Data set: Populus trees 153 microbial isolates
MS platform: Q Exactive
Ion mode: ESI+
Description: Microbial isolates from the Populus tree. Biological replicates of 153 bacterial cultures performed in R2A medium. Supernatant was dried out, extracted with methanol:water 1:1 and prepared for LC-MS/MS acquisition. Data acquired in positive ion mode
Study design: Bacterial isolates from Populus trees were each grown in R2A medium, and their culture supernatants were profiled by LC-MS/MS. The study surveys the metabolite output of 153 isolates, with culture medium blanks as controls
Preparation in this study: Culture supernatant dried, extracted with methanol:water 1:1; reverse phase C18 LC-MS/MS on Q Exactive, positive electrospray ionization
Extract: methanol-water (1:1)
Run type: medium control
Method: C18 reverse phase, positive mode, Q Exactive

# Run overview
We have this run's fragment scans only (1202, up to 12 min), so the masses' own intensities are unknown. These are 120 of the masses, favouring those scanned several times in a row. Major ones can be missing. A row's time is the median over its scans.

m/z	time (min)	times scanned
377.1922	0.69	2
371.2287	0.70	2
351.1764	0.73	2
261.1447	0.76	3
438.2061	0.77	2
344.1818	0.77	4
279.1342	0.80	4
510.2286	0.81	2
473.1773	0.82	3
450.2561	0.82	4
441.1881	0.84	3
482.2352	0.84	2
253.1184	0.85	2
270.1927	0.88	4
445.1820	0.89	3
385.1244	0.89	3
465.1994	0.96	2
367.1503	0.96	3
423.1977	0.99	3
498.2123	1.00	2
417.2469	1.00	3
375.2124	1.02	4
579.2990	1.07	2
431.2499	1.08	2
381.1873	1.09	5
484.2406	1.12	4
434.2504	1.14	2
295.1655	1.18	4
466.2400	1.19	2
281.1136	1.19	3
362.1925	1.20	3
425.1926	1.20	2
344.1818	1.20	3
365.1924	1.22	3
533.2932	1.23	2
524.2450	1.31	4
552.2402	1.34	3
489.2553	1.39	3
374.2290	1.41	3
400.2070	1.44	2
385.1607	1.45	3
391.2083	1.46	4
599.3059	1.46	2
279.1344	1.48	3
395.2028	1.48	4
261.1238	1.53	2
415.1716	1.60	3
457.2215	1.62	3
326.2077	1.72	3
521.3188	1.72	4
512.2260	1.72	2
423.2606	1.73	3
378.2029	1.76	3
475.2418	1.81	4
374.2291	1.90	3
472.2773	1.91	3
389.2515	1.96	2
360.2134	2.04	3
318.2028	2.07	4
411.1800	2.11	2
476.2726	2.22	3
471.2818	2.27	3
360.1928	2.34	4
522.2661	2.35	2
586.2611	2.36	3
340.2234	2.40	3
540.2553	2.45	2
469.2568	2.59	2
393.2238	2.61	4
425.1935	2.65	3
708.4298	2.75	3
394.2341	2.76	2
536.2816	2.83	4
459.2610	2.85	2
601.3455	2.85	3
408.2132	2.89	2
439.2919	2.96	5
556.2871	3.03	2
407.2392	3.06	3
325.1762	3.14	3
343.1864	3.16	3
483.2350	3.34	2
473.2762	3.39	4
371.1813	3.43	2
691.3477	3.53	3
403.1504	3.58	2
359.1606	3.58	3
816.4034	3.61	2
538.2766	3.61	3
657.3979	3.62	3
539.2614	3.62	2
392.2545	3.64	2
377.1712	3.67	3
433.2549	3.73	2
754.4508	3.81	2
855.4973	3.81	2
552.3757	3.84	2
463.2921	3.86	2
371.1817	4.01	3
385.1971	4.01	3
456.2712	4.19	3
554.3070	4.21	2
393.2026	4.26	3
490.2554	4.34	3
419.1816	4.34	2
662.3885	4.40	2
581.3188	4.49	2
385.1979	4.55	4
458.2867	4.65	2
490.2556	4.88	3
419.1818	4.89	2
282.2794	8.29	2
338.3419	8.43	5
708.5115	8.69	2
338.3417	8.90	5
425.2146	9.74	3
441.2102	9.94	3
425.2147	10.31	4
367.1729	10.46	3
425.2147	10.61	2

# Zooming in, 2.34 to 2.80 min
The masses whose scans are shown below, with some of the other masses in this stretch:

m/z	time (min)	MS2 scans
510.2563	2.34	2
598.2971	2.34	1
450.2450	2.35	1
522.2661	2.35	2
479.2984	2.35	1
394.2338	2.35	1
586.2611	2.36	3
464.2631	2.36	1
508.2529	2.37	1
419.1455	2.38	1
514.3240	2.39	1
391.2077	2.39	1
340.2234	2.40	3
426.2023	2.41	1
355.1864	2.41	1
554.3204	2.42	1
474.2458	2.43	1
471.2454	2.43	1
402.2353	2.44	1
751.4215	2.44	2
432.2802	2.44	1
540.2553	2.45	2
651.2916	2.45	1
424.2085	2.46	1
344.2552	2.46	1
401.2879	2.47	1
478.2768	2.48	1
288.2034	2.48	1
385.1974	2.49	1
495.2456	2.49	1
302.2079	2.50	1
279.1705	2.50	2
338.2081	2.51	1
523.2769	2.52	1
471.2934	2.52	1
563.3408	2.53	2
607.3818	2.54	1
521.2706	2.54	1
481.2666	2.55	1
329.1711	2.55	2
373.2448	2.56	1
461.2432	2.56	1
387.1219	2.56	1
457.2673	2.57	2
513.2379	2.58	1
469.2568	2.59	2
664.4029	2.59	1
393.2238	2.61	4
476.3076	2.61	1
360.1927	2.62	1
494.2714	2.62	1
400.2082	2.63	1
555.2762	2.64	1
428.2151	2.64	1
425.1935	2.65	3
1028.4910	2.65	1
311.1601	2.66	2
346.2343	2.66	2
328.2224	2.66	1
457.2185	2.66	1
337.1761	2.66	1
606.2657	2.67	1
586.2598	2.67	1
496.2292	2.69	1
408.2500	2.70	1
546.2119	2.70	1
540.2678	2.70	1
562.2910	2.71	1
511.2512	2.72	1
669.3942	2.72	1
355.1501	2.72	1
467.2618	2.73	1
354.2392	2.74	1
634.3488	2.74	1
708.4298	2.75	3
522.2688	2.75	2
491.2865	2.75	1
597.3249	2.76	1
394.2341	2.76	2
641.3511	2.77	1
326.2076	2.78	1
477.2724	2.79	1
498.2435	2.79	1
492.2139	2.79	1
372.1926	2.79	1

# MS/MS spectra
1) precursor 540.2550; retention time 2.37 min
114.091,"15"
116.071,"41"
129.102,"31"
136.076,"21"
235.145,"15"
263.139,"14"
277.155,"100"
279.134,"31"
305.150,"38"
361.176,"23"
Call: Likely formula C25H37N3O10 ([M+H]+, ion C25H38N3O10+).
Fragment ions:
  m/z 361.176 C19H25N2O5+
  m/z 305.150 C16H21N2O4+
  m/z 279.134 C14H19N2O4+
  m/z 277.155 C15H21N2O3+
  m/z 263.139 C14H19N2O3+
  m/z 235.145 C13H19N2O2+
  m/z 116.071 C5H10NO2+
  m/z 114.091 C6H12NO+

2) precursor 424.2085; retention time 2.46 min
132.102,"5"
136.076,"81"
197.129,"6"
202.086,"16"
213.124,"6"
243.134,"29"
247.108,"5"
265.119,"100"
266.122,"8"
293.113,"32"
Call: [M+H]+ of C20H29N3O7; a weak lead is Tyr-Leu-Glu, CC(C)CC(NC(=O)C(N)Cc1ccc(O)cc1)C(=O)NC(CCC(=O)O)C(=O)O or something close to it.
Fragment ions:
  m/z 293.113 C14H17N2O5+
  m/z 265.119 C13H17N2O4+
  m/z 247.108 C13H15N2O3+
  m/z 243.134 C11H19N2O4+
  m/z 213.124 C10H17N2O3+
  m/z 202.086 C12H12NO2+
  m/z 197.129 C10H17N2O2+
  m/z 132.102 C6H14NO2+

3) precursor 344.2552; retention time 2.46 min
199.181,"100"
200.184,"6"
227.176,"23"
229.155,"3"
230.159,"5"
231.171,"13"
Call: Likely formula C17H33N3O4 ([M+H]+, ion C17H34N3O4+).
Fragment ions:
  m/z 231.171 C11H23N2O3+
  m/z 227.176 C12H23N2O2+
  m/z 199.181 C11H23N2O+
Candidates for C17H33N3O4 [M+H]+, with the chance of each:
  0.05 Leu-Leu-Val, CC(C)CC(N)C(=O)NC(CC(C)C)C(=O)NC(C(=O)O)C(C)C
  0.05 Ile-Ile-Val, CCC(C)C(N)C(=O)NC(C(=O)NC(C(=O)O)C(C)C)C(C)CC
  0.04 Ile-Leu-Val, CCC(C)C(N)C(=O)NC(CC(C)C)C(=O)NC(C(=O)O)C(C)C
  0.03 Leu-Ile-Val, CCC(C)C(NC(=O)C(N)CC(C)C)C(=O)NC(C(=O)O)C(C)C
  0.83 something else

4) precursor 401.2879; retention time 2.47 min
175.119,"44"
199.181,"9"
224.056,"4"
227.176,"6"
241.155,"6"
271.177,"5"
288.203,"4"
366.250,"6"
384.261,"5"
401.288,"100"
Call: Likely isoleucylleucylarginine, CCC(C)C(N)C(=O)NC(CC(C)C)C(=O)NC(CCCN=C(N)N)C(=O)O or a close isomer (C18H36N6O4, [M+H]+).
Fragment ions:
  m/z 401.288 C18H37N6O4+ precursor
  m/z 384.261 C18H34N5O4+
  m/z 366.250 C18H32N5O3+
  m/z 288.203 C12H26N5O3+
  m/z 271.177 C12H23N4O3+
  m/z 241.155 C12H21N2O3+
  m/z 227.176 C12H23N2O2+
  m/z 199.181 C11H23N2O+
  m/z 175.119 C6H15N4O2+

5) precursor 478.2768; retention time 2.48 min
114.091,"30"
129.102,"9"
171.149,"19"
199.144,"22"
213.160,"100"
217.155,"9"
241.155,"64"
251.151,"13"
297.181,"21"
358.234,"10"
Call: Best ion formula, uncertain: C21H40N3O9+.
Fragment ions:
  m/z 358.234 C17H32N3O5+
  m/z 297.181 C15H25N2O4+
  m/z 241.155 C12H21N2O3+
  m/z 217.155 C10H21N2O3+
  m/z 213.160 C11H21N2O2+
  m/z 199.144 C10H19N2O2+
  m/z 171.149 C9H19N2O+
  m/z 114.091 C6H12NO+

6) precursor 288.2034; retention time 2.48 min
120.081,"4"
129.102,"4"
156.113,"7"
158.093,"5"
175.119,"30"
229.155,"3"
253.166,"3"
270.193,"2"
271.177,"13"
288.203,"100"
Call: The ion is C12H26N5O3+.
Fragment ions:
  m/z 288.203 C12H26N5O3+ precursor
  m/z 271.177 C12H23N4O3+
  m/z 270.193 C12H24N5O2+
  m/z 253.166 C12H21N4O2+
  m/z 229.155 C11H21N2O3+
  m/z 175.119 C6H15N4O2+
  m/z 158.093 C6H12N3O2+
  m/z 156.113 C7H14N3O+

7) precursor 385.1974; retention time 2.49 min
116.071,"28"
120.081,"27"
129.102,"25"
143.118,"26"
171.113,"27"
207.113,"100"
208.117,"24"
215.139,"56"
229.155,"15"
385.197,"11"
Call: Best ion formula, uncertain: C18H29N2O7+.
Fragment ions:
  m/z 385.197 C18H29N2O7+ precursor
  m/z 229.155 C11H21N2O3+
  m/z 215.139 C10H19N2O3+
  m/z 207.113 C11H15N2O2+
  m/z 171.113 C8H15N2O2+
  m/z 143.118 C7H15N2O+
  m/z 116.071 C5H10NO2+

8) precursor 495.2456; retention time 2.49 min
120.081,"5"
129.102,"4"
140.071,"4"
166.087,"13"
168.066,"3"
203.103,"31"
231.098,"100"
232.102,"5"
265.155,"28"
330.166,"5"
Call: Likely formula C23H34N4O8 ([M+H]+, ion C23H35N4O8+).
Fragment ions:
  m/z 330.166 C14H24N3O6+
  m/z 265.155 C14H21N2O3+
  m/z 231.098 C9H15N2O5+
  m/z 203.103 C8H15N2O4+
  m/z 166.087 C9H12NO2+
Candidates for C23H34N4O8 [M+H]+, with the chance of each:
  0.17 CC(C)C(NC(=O)C(CCC(=O)O)NC(=O)C(N)C(C)O)C(=O)NC(Cc1ccccc1)C(=O)O (in silico)
  0.83 something else

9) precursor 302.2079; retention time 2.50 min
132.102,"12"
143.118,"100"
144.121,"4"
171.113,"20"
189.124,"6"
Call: Likely formula C14H27N3O4 ([M+H]+, ion C14H28N3O4+).
Fragment ions:
  m/z 189.124 C8H17N2O3+
  m/z 171.113 C8H15N2O2+
  m/z 143.118 C7H15N2O+
  m/z 132.102 C6H14NO2+
Candidates for C14H27N3O4 [M+H]+, with the chance of each:
  0.07 Gly-Leu-Leu, CC(C)CC(NC(=O)C(CC(C)C)NC(=O)CN)C(=O)O
  0.06 Gly-Leu-Ile, CCC(C)C(NC(=O)C(CC(C)C)NC(=O)CN)C(=O)O
  0.05 CC(C)CC(N)C(=O)NCC(=O)NC(CC(C)C)C(=O)O
  0.82 something else

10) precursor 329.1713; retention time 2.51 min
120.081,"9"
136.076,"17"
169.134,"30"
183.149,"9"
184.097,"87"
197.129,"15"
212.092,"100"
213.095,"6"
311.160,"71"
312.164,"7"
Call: Likely formula C15H24N2O6 ([M+H]+, ion C15H25N2O6+). Class: Carboxylic acids and derivatives.
Fragment ions:
  m/z 311.160 C15H23N2O5+
  m/z 212.092 C10H14NO4+
  m/z 197.129 C10H17N2O2+
  m/z 184.097 C9H14NO3+
  m/z 183.149 C10H19N2O+
  m/z 169.134 C9H17N2O+
Candidates for C15H24N2O6 [M+H]+, with the chance of each:
  0.21 CC(C)C(NC(=O)C1CCCN1C(=O)CCCC(=O)O)C(=O)O (in silico)
  0.79 something else

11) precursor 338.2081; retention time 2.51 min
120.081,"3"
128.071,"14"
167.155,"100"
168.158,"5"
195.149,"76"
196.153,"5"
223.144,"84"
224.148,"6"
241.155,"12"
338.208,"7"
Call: The ion is C17H28N3O4+. May be an in-source fragment.
Fragment ions:
  m/z 338.208 C17H28N3O4+ precursor
  m/z 241.155 C12H21N2O3+
  m/z 223.144 C12H19N2O2+
  m/z 195.149 C11H19N2O+
  m/z 167.155 C10H19N2+
  m/z 128.071 C6H10NO2+

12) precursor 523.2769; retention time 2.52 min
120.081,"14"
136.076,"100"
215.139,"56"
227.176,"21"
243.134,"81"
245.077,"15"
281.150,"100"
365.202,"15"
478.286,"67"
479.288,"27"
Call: Likely formula C25H38N4O8 ([M+H]+, ion C25H39N4O8+).
Fragment ions:
  m/z 365.202 C14H29N4O7+
  m/z 281.150 C14H21N2O4+
  m/z 245.077 C9H13N2O6+
  m/z 243.134 C11H19N2O4+
  m/z 227.176 C12H23N2O2+
  m/z 215.139 C10H19N2O3+

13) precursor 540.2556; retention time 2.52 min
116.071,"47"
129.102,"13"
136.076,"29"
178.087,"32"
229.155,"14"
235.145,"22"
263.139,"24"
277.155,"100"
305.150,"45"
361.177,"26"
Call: Likely formula C25H37N3O10 ([M+H]+, ion C25H38N3O10+).
Fragment ions:
  m/z 361.177 C19H25N2O5+
  m/z 305.150 C16H21N2O4+
  m/z 277.155 C15H21N2O3+
  m/z 263.139 C14H19N2O3+
  m/z 235.145 C13H19N2O2+
  m/z 229.155 C11H21N2O3+
  m/z 178.087 C10H12NO2+
  m/z 116.071 C5H10NO2+

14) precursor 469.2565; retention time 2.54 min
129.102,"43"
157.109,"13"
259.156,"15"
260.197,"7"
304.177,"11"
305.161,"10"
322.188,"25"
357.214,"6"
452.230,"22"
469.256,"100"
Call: [M+H]+ of C24H32N6O4; a weak lead is Arg-Phe-Phe, NC(N)=NCCCC(N)C(=O)NC(Cc1ccccc1)C(=O)NC(Cc1ccccc1)C(=O)O or something close to it. Class: Polypeptides.
Fragment ions:
  m/z 469.256 C24H33N6O4+ precursor
  m/z 452.230 C24H30N5O4+
  m/z 322.188 C15H24N5O3+
  m/z 305.161 C15H21N4O3+
  m/z 304.177 C15H22N5O2+
  m/z 260.197 C12H26N3O3+
  m/z 259.156 C14H19N4O+
  m/z 157.109 C6H13N4O+
Candidates for C24H32N6O4 [M+H]+, with the chance of each:
  0.39 Arg-Phe-Phe, NC(N)=NCCCC(N)C(=O)NC(Cc1ccccc1)C(=O)NC(Cc1ccccc1)C(=O)O
  0.05 Phe-Arg-Phe, NC(N)=NCCCC(NC(=O)C(N)Cc1ccccc1)C(=O)NC(Cc1ccccc1)C(=O)O
  0.56 something else

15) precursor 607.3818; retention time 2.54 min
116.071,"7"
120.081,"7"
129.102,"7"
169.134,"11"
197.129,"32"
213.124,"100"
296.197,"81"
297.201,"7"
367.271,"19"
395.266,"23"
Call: [M+H]+ of C30H50N6O7; a weak lead is CC(C)C(NC(=O)C1CCCN1)C(=O)NC(C(=O)NC(C(=O)N1CCCC1C(=O)N1CCCC1C(=O)O)C(C)C)C(C)C or something close to it. Class: Polypeptides.
Fragment ions:
  m/z 395.266 C20H35N4O4+
  m/z 367.271 C19H35N4O3+
  m/z 296.197 C15H26N3O3+
  m/z 213.124 C10H17N2O3+
  m/z 197.129 C10H17N2O2+
  m/z 169.134 C9H17N2O+
  m/z 116.071 C5H10NO2+

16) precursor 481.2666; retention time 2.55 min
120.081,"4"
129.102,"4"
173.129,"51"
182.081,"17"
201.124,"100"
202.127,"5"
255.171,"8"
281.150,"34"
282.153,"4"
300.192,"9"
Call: Likely formula C23H36N4O7 ([M+H]+, ion C23H37N4O7+). Class: Polypeptides.
Fragment ions:
  m/z 300.192 C14H26N3O4+
  m/z 281.150 C14H21N2O4+
  m/z 255.171 C13H23N2O3+
  m/z 201.124 C9H17N2O3+
  m/z 182.081 C9H12NO3+
  m/z 173.129 C8H17N2O2+
Candidates for C23H36N4O7 [M+H]+, with the chance of each:
  0.06 CCC(C)C(NC(=O)C(N)CO)C(=O)NC(C(=O)NC(Cc1ccc(O)cc1)C(=O)O)C(C)C (in silico)
  0.04 CC(C)CC(NC(=O)C(N)CO)C(=O)NC(C(=O)NC(Cc1ccc(O)cc1)C(=O)O)C(C)C (in silico)
  0.90 something else

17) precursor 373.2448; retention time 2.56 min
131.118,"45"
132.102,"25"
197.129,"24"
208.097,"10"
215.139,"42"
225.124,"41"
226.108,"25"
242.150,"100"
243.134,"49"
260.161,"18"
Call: Likely formula C17H32N4O5 ([M+H]+, ion C17H33N4O5+).
Fragment ions:
  m/z 260.161 C11H22N3O4+
  m/z 243.134 C11H19N2O4+
  m/z 242.150 C11H20N3O3+
  m/z 226.108 C11H16NO4+
  m/z 225.124 C11H17N2O3+
  m/z 215.139 C10H19N2O3+
  m/z 197.129 C10H17N2O2+
  m/z 132.102 C6H14NO2+
  m/z 131.118 C6H15N2O+

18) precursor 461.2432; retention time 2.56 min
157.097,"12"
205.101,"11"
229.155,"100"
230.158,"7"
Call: The ion is C20H37N4O6S+.
Fragment ions:
  m/z 229.155 C11H21N2O3+
  m/z 157.097 C7H13N2O2+

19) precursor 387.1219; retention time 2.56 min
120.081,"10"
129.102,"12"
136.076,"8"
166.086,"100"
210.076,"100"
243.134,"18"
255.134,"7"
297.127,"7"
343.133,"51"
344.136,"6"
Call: Likely formula C16H22N2O7S ([M+H]+, ion C16H23N2O7S+).
Fragment ions:
  m/z 343.133 C15H23N2O5S+
  m/z 297.127 C14H21N2O3S+
  m/z 255.134 C12H19N2O4+
  m/z 243.134 C11H19N2O4+
  m/z 210.076 C10H12NO4+
  m/z 166.086 C9H12NO2+

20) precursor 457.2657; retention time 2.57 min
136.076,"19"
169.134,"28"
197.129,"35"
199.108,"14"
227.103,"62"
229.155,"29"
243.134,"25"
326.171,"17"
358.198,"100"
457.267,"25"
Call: Likely formula C21H36N4O7 ([M+H]+, ion C21H37N4O7+).
Fragment ions:
  m/z 457.267 C21H37N4O7+ precursor
  m/z 358.198 C16H28N3O6+
  m/z 326.171 C15H24N3O5+
  m/z 243.134 C11H19N2O4+
  m/z 229.155 C11H21N2O3+
  m/z 227.103 C10H15N2O4+
  m/z 199.108 C9H15N2O3+
  m/z 197.129 C10H17N2O2+
  m/z 169.134 C9H17N2O+

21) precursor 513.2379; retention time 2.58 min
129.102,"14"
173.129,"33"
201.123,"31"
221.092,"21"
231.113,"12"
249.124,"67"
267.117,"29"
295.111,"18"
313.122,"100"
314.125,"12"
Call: Likely formula C23H36N4O7S ([M+H]+, ion C23H37N4O7S+).
Fragment ions:
  m/z 313.122 C14H21N2O4S+
  m/z 295.111 C14H19N2O3S+
  m/z 249.124 C13H17N2O3+
  m/z 231.113 C13H15N2O2+
  m/z 221.092 C11H13N2O3+
  m/z 201.123 C9H17N2O3+
  m/z 173.129 C8H17N2O2+

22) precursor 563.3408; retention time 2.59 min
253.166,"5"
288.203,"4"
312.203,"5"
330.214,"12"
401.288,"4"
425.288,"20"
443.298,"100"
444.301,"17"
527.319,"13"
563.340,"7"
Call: Mass differences fit 2 H2O to 527.319.

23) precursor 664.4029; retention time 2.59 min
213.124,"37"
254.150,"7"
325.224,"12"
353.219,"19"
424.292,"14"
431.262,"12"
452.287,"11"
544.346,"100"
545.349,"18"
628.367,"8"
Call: Likely formula C32H53N7O8 ([M+H]+, ion C32H54N7O8+).
Fragment ions:
  m/z 544.346 C24H46N7O7+
  m/z 452.287 C22H38N5O5+
  m/z 431.262 C18H35N6O6+
  m/z 353.219 C17H29N4O4+
  m/z 325.224 C16H29N4O3+
  m/z 254.150 C12H20N3O3+
  m/z 213.124 C10H17N2O3+

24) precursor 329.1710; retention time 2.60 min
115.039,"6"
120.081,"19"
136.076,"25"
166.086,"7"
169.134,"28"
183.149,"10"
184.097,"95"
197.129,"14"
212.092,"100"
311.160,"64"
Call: Likely formula C15H24N2O6 ([M+H]+, ion C15H25N2O6+). Class: Carboxylic acids and derivatives.
Fragment ions:
  m/z 311.160 C15H23N2O5+
  m/z 212.092 C10H14NO4+
  m/z 197.129 C10H17N2O2+
  m/z 184.097 C9H14NO3+
  m/z 183.149 C10H19N2O+
  m/z 169.134 C9H17N2O+
  m/z 166.086 C9H12NO2+
  m/z 115.039 C5H7O3+
Candidates for C15H24N2O6 [M+H]+, with the chance of each:
  0.21 CC(C)C(NC(=O)C1CCCN1C(=O)CCCC(=O)O)C(=O)O (in silico)
  0.79 something else

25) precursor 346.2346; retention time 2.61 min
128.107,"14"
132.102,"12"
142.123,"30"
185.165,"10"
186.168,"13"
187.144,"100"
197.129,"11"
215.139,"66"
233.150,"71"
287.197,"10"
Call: Likely formula C16H31N3O5 ([M+H]+, ion C16H32N3O5+).
Fragment ions:
  m/z 287.197 C14H27N2O4+
  m/z 233.150 C10H21N2O4+
  m/z 215.139 C10H19N2O3+
  m/z 197.129 C10H17N2O2+
  m/z 187.144 C9H19N2O2+
  m/z 185.165 C10H21N2O+
  m/z 142.123 C8H16NO+
  m/z 132.102 C6H14NO2+
  m/z 128.107 C7H14NO+

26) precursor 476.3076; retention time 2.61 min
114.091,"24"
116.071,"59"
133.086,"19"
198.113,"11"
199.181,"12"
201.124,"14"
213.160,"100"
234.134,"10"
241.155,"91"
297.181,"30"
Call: The ion is C20H46NO11+. This scan alone may not settle the call. Much of the strong signal is not assigned to this ion.

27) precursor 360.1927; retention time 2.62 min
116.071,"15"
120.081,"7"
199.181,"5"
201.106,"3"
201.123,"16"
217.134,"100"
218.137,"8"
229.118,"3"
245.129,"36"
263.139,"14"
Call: Likely Pro-Phe-Pro, O=C(NC(Cc1ccccc1)C(=O)N1CCCC1C(=O)O)C1CCCN1 or a close isomer (C19H25N3O4, [M+H]+).
Fragment ions:
  m/z 263.139 C14H19N2O3+
  m/z 245.129 C14H17N2O2+
  m/z 217.134 C13H17N2O+
  m/z 201.123 C9H17N2O3+
  m/z 116.071 C5H10NO2+

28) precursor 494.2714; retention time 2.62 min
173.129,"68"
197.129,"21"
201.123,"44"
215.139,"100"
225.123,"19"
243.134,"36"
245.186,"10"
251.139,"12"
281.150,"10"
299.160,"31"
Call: Likely formula C21H39N3O10 ([M+H]+, ion C21H40N3O10+).
Fragment ions:
  m/z 299.160 C14H23N2O5+
  m/z 251.139 C13H19N2O3+
  m/z 245.186 C12H25N2O3+
  m/z 243.134 C11H19N2O4+
  m/z 225.123 C11H17N2O3+
  m/z 215.139 C10H19N2O3+
  m/z 201.123 C9H17N2O3+
  m/z 197.129 C10H17N2O2+
  m/z 173.129 C8H17N2O2+

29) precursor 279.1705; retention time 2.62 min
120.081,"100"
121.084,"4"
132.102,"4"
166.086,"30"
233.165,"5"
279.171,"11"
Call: [M+H]+ of C15H22N2O3; a weak lead is 2-[[(2S)-2-amino-3-phenylpropanoyl]amino]hexanoic acid, CCCCC(NC(=O)C(N)Cc1ccccc1)C(=O)O or something close to it.
Fragment ions:
  m/z 279.171 C15H23N2O3+ precursor
  m/z 233.165 C14H21N2O+
  m/z 166.086 C9H12NO2+

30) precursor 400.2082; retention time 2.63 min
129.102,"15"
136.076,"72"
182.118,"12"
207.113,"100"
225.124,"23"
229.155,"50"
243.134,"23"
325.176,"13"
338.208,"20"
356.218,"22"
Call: Likely formula C18H29N3O7 ([M+H]+, ion C18H30N3O7+). This scan alone may not settle the call.
Fragment ions:
  m/z 356.218 C17H30N3O5+
  m/z 338.208 C17H28N3O4+
  m/z 325.176 C16H25N2O5+
  m/z 243.134 C11H19N2O4+
  m/z 229.155 C11H21N2O3+
  m/z 225.124 C11H17N2O3+
  m/z 207.113 C11H15N2O2+
  m/z 182.118 C10H16NO2+

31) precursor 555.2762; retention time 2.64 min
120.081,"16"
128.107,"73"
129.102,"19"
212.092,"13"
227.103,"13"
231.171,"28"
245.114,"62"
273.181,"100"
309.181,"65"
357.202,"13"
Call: Mass differences fit C12H20O10 to 231.171. Fragments with one fitting formula: 128.107 C7H14NO+.

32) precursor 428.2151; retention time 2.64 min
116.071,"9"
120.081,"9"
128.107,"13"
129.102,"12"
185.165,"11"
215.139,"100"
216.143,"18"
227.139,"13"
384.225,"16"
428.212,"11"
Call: Mass differences fit CO2 to 384.225. Fragments with one fitting formula: 128.107 C7H14NO+, 116.071 C5H10NO2+.

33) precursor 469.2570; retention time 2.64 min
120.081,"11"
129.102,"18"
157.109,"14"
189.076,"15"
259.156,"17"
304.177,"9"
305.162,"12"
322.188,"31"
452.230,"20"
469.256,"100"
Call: [M+H]+ of C24H32N6O4; a weak lead is Arg-Phe-Phe, NC(N)=NCCCC(N)C(=O)NC(Cc1ccccc1)C(=O)NC(Cc1ccccc1)C(=O)O or something close to it.
Fragment ions:
  m/z 469.256 C24H33N6O4+ precursor
  m/z 452.230 C24H30N5O4+
  m/z 322.188 C15H24N5O3+
  m/z 305.162 C15H21N4O3+
  m/z 304.177 C15H22N5O2+
  m/z 259.156 C14H19N4O+
  m/z 157.109 C6H13N4O+
Candidates for C24H32N6O4 [M+H]+, with the chance of each:
  0.37 Arg-Phe-Phe, NC(N)=NCCCC(N)C(=O)NC(Cc1ccccc1)C(=O)NC(Cc1ccccc1)C(=O)O
  0.03 Phe-Arg-Phe, NC(N)=NCCCC(NC(=O)C(N)Cc1ccccc1)C(=O)NC(Cc1ccccc1)C(=O)O
  0.60 something else

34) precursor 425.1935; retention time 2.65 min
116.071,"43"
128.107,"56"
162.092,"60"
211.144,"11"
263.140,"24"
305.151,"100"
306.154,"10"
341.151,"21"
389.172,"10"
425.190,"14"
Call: Likely formula C20H28N2O8 ([M+H]+, ion C20H29N2O8+).
Fragment ions:
  m/z 425.190 C20H29N2O8+ precursor
  m/z 389.172 C20H25N2O6+
  m/z 341.151 C19H21N2O4+
  m/z 305.151 C16H21N2O4+
  m/z 263.140 C14H19N2O3+
  m/z 211.144 C11H19N2O2+
  m/z 162.092 C10H12NO+
  m/z 128.107 C7H14NO+
  m/z 116.071 C5H10NO2+

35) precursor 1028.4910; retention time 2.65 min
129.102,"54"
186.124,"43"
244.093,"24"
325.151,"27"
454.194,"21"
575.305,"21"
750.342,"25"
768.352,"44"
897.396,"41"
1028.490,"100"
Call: Not annotated.

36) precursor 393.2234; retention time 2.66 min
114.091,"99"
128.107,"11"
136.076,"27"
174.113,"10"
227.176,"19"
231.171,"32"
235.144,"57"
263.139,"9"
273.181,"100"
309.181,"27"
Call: Best ion formula, uncertain: C17H33N2O8+. This scan alone may not settle the call.
Fragment ions:
  m/z 309.181 C16H25N2O4+
  m/z 273.181 C13H25N2O4+
  m/z 263.139 C14H19N2O3+
  m/z 231.171 C11H23N2O3+
  m/z 227.176 C12H23N2O2+
  m/z 174.113 C8H16NO3+
  m/z 128.107 C7H14NO+
  m/z 114.091 C6H12NO+

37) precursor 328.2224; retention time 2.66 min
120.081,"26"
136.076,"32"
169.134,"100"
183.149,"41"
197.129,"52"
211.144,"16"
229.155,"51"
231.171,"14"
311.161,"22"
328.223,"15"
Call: Likely formula C16H29N3O4 ([M+H]+, ion C16H30N3O4+).
Fragment ions:
  m/z 328.223 C16H30N3O4+ precursor
  m/z 231.171 C11H23N2O3+
  m/z 229.155 C11H21N2O3+
  m/z 211.144 C11H19N2O2+
  m/z 197.129 C10H17N2O2+
  m/z 183.149 C10H19N2O+
  m/z 169.134 C9H17N2O+
Candidates for C16H29N3O4 [M+H]+, with the chance of each:
  0.19 Diprotin B, CC(C)CC(NC(=O)C1CCCN1C(=O)C(N)C(C)C)C(=O)O
  0.09 CCC(C)C(NC(=O)C1CCCN1C(=O)C(N)C(C)C)C(=O)O
  0.72 something else

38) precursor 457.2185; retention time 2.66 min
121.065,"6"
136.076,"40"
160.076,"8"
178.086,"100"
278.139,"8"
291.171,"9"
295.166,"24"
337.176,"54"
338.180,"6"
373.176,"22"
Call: Likely formula C21H32N2O9 ([M+H]+, ion C21H33N2O9+).
Fragment ions:
  m/z 373.176 C20H25N2O5+
  m/z 337.176 C17H25N2O5+
  m/z 295.166 C15H23N2O4+
  m/z 291.171 C16H23N2O3+
  m/z 278.139 C15H20NO4+
  m/z 178.086 C10H12NO2+
  m/z 160.076 C10H10NO+
  m/z 121.065 C8H9O+

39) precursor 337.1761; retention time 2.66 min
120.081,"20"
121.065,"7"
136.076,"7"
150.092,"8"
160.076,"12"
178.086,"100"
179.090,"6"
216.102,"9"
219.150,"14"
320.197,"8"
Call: The ion is C17H25N2O5+.
Fragment ions:
  m/z 219.150 C13H19N2O+
  m/z 216.102 C13H14NO2+
  m/z 178.086 C10H12NO2+
  m/z 160.076 C10H10NO+
  m/z 150.092 C9H12NO+
  m/z 121.065 C8H9O+

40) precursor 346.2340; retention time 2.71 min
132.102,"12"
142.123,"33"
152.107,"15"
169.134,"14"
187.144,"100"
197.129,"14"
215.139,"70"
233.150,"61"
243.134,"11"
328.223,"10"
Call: Likely formula C16H31N3O5 ([M+H]+, ion C16H32N3O5+).
Fragment ions:
  m/z 328.223 C16H30N3O4+
  m/z 243.134 C11H19N2O4+
  m/z 233.150 C10H21N2O4+
  m/z 215.139 C10H19N2O3+
  m/z 197.129 C10H17N2O2+
  m/z 187.144 C9H19N2O2+
  m/z 169.134 C9H17N2O+
  m/z 152.107 C9H14NO+
  m/z 142.123 C8H16NO+
  m/z 132.102 C6H14NO2+

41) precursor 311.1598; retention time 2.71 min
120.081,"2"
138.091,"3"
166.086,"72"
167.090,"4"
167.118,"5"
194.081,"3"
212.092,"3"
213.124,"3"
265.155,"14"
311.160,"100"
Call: The ion is C15H23N2O5+.
Fragment ions:
  m/z 311.160 C15H23N2O5+ precursor
  m/z 265.155 C14H21N2O3+
  m/z 213.124 C10H17N2O3+
  m/z 212.092 C10H14NO4+
  m/z 194.081 C10H12NO3+
  m/z 167.118 C9H15N2O+
  m/z 166.086 C9H12NO2+
  m/z 138.091 C8H12NO+

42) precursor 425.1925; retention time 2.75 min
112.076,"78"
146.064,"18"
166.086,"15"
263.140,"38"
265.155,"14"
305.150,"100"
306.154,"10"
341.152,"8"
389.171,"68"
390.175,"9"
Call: Likely formula C20H28N2O8 ([M+H]+, ion C20H29N2O8+). Class: Carboxylic acids and derivatives.
Fragment ions:
  m/z 389.171 C20H25N2O6+
  m/z 305.150 C16H21N2O4+
  m/z 265.155 C14H21N2O3+
  m/z 263.140 C14H19N2O3+
  m/z 166.086 C9H12NO2+
  m/z 112.076 C6H10NO+

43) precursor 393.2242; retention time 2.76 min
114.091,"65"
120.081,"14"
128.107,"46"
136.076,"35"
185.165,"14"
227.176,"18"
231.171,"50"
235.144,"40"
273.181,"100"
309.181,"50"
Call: Mass differences fit C6H10O5 to 231.171. Fragments with one fitting formula: 128.107 C7H14NO+, 114.091 C6H12NO+.

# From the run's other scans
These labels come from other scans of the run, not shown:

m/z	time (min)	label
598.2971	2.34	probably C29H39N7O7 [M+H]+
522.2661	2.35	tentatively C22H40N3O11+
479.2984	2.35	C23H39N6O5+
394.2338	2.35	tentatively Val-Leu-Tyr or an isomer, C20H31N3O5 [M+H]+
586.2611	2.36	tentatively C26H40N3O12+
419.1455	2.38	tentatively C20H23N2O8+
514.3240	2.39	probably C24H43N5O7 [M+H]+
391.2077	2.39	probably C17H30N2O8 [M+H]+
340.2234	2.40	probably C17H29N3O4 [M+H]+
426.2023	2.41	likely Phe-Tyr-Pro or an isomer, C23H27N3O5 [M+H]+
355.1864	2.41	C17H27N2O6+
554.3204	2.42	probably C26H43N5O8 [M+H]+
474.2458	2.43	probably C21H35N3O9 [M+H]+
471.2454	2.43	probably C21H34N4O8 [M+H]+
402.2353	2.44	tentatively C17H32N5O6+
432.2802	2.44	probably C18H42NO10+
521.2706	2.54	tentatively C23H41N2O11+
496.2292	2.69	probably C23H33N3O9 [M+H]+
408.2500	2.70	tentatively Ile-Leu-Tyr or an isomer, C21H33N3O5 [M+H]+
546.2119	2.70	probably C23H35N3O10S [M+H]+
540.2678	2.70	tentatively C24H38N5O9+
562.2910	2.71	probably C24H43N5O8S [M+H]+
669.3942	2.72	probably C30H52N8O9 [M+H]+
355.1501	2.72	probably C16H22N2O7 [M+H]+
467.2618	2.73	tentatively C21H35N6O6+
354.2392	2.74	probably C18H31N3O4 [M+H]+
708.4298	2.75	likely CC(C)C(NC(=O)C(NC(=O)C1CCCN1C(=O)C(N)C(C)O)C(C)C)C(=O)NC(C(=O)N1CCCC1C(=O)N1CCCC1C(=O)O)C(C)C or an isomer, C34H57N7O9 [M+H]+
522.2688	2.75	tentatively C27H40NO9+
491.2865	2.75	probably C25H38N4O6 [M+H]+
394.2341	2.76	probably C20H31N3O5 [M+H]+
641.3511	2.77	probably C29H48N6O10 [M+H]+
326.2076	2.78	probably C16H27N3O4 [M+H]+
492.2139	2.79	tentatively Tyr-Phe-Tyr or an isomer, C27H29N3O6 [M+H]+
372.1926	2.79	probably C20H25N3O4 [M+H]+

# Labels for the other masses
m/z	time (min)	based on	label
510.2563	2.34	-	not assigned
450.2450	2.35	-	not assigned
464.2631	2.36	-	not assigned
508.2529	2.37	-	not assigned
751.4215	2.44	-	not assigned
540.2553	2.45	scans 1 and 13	probably C25H37N3O10 [M+H]+
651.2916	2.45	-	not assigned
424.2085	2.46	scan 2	tentatively Tyr-Leu-Glu or an isomer, C20H29N3O7 [M+H]+
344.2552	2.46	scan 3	probably C17H33N3O4 [M+H]+
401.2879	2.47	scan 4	likely isoleucylleucylarginine or an isomer, C18H36N6O4 [M+H]+
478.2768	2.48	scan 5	tentatively C21H40N3O9+
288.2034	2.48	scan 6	C12H26N5O3+
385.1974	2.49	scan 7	tentatively C18H29N2O7+
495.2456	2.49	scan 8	probably C23H34N4O8 [M+H]+
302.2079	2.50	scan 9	probably C14H27N3O4 [M+H]+
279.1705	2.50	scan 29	tentatively 2-[[(2S)-2-amino-3-phenylpropanoyl]amino]hexanoic acid or an isomer, C15H22N2O3 [M+H]+
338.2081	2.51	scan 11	C17H28N3O4+
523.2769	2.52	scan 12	probably C25H38N4O8 [M+H]+
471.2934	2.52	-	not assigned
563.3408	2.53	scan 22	not assigned
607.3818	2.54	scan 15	tentatively CC(C)C(NC(=O)C1CCCN1)C(=O)NC(C(=O)NC(C(=O)N1CCCC1C(=O)N1CCCC1C(=O)O)C(C)C)C(C)C or an isomer, C30H50N6O7 [M+H]+
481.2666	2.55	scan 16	probably C23H36N4O7 [M+H]+
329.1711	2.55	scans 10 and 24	probably C15H24N2O6 [M+H]+
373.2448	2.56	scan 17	probably C17H32N4O5 [M+H]+
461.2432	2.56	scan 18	C20H37N4O6S+
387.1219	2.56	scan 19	probably C16H22N2O7S [M+H]+
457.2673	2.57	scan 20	probably C21H36N4O7 [M+H]+
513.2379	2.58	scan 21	probably C23H36N4O7S [M+H]+
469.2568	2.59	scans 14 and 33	tentatively Arg-Phe-Phe or an isomer, C24H32N6O4 [M+H]+
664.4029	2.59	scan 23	probably C32H53N7O8 [M+H]+
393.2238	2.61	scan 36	tentatively C17H33N2O8+
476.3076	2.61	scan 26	probably C20H46NO11+ (the spectrum may be mixed)
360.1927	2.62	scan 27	likely Pro-Phe-Pro or an isomer, C19H25N3O4 [M+H]+
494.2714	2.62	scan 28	probably C21H39N3O10 [M+H]+
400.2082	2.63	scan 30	probably C18H29N3O7 [M+H]+
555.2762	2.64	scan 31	not assigned
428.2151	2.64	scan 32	not assigned
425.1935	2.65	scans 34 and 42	probably C20H28N2O8 [M+H]+
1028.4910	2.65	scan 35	not assigned
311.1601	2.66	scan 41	C15H23N2O5+
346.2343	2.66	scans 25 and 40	probably C16H31N3O5 [M+H]+
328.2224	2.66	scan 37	probably C16H29N3O4 [M+H]+
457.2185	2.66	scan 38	probably C21H32N2O9 [M+H]+
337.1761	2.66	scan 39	C17H25N2O5+
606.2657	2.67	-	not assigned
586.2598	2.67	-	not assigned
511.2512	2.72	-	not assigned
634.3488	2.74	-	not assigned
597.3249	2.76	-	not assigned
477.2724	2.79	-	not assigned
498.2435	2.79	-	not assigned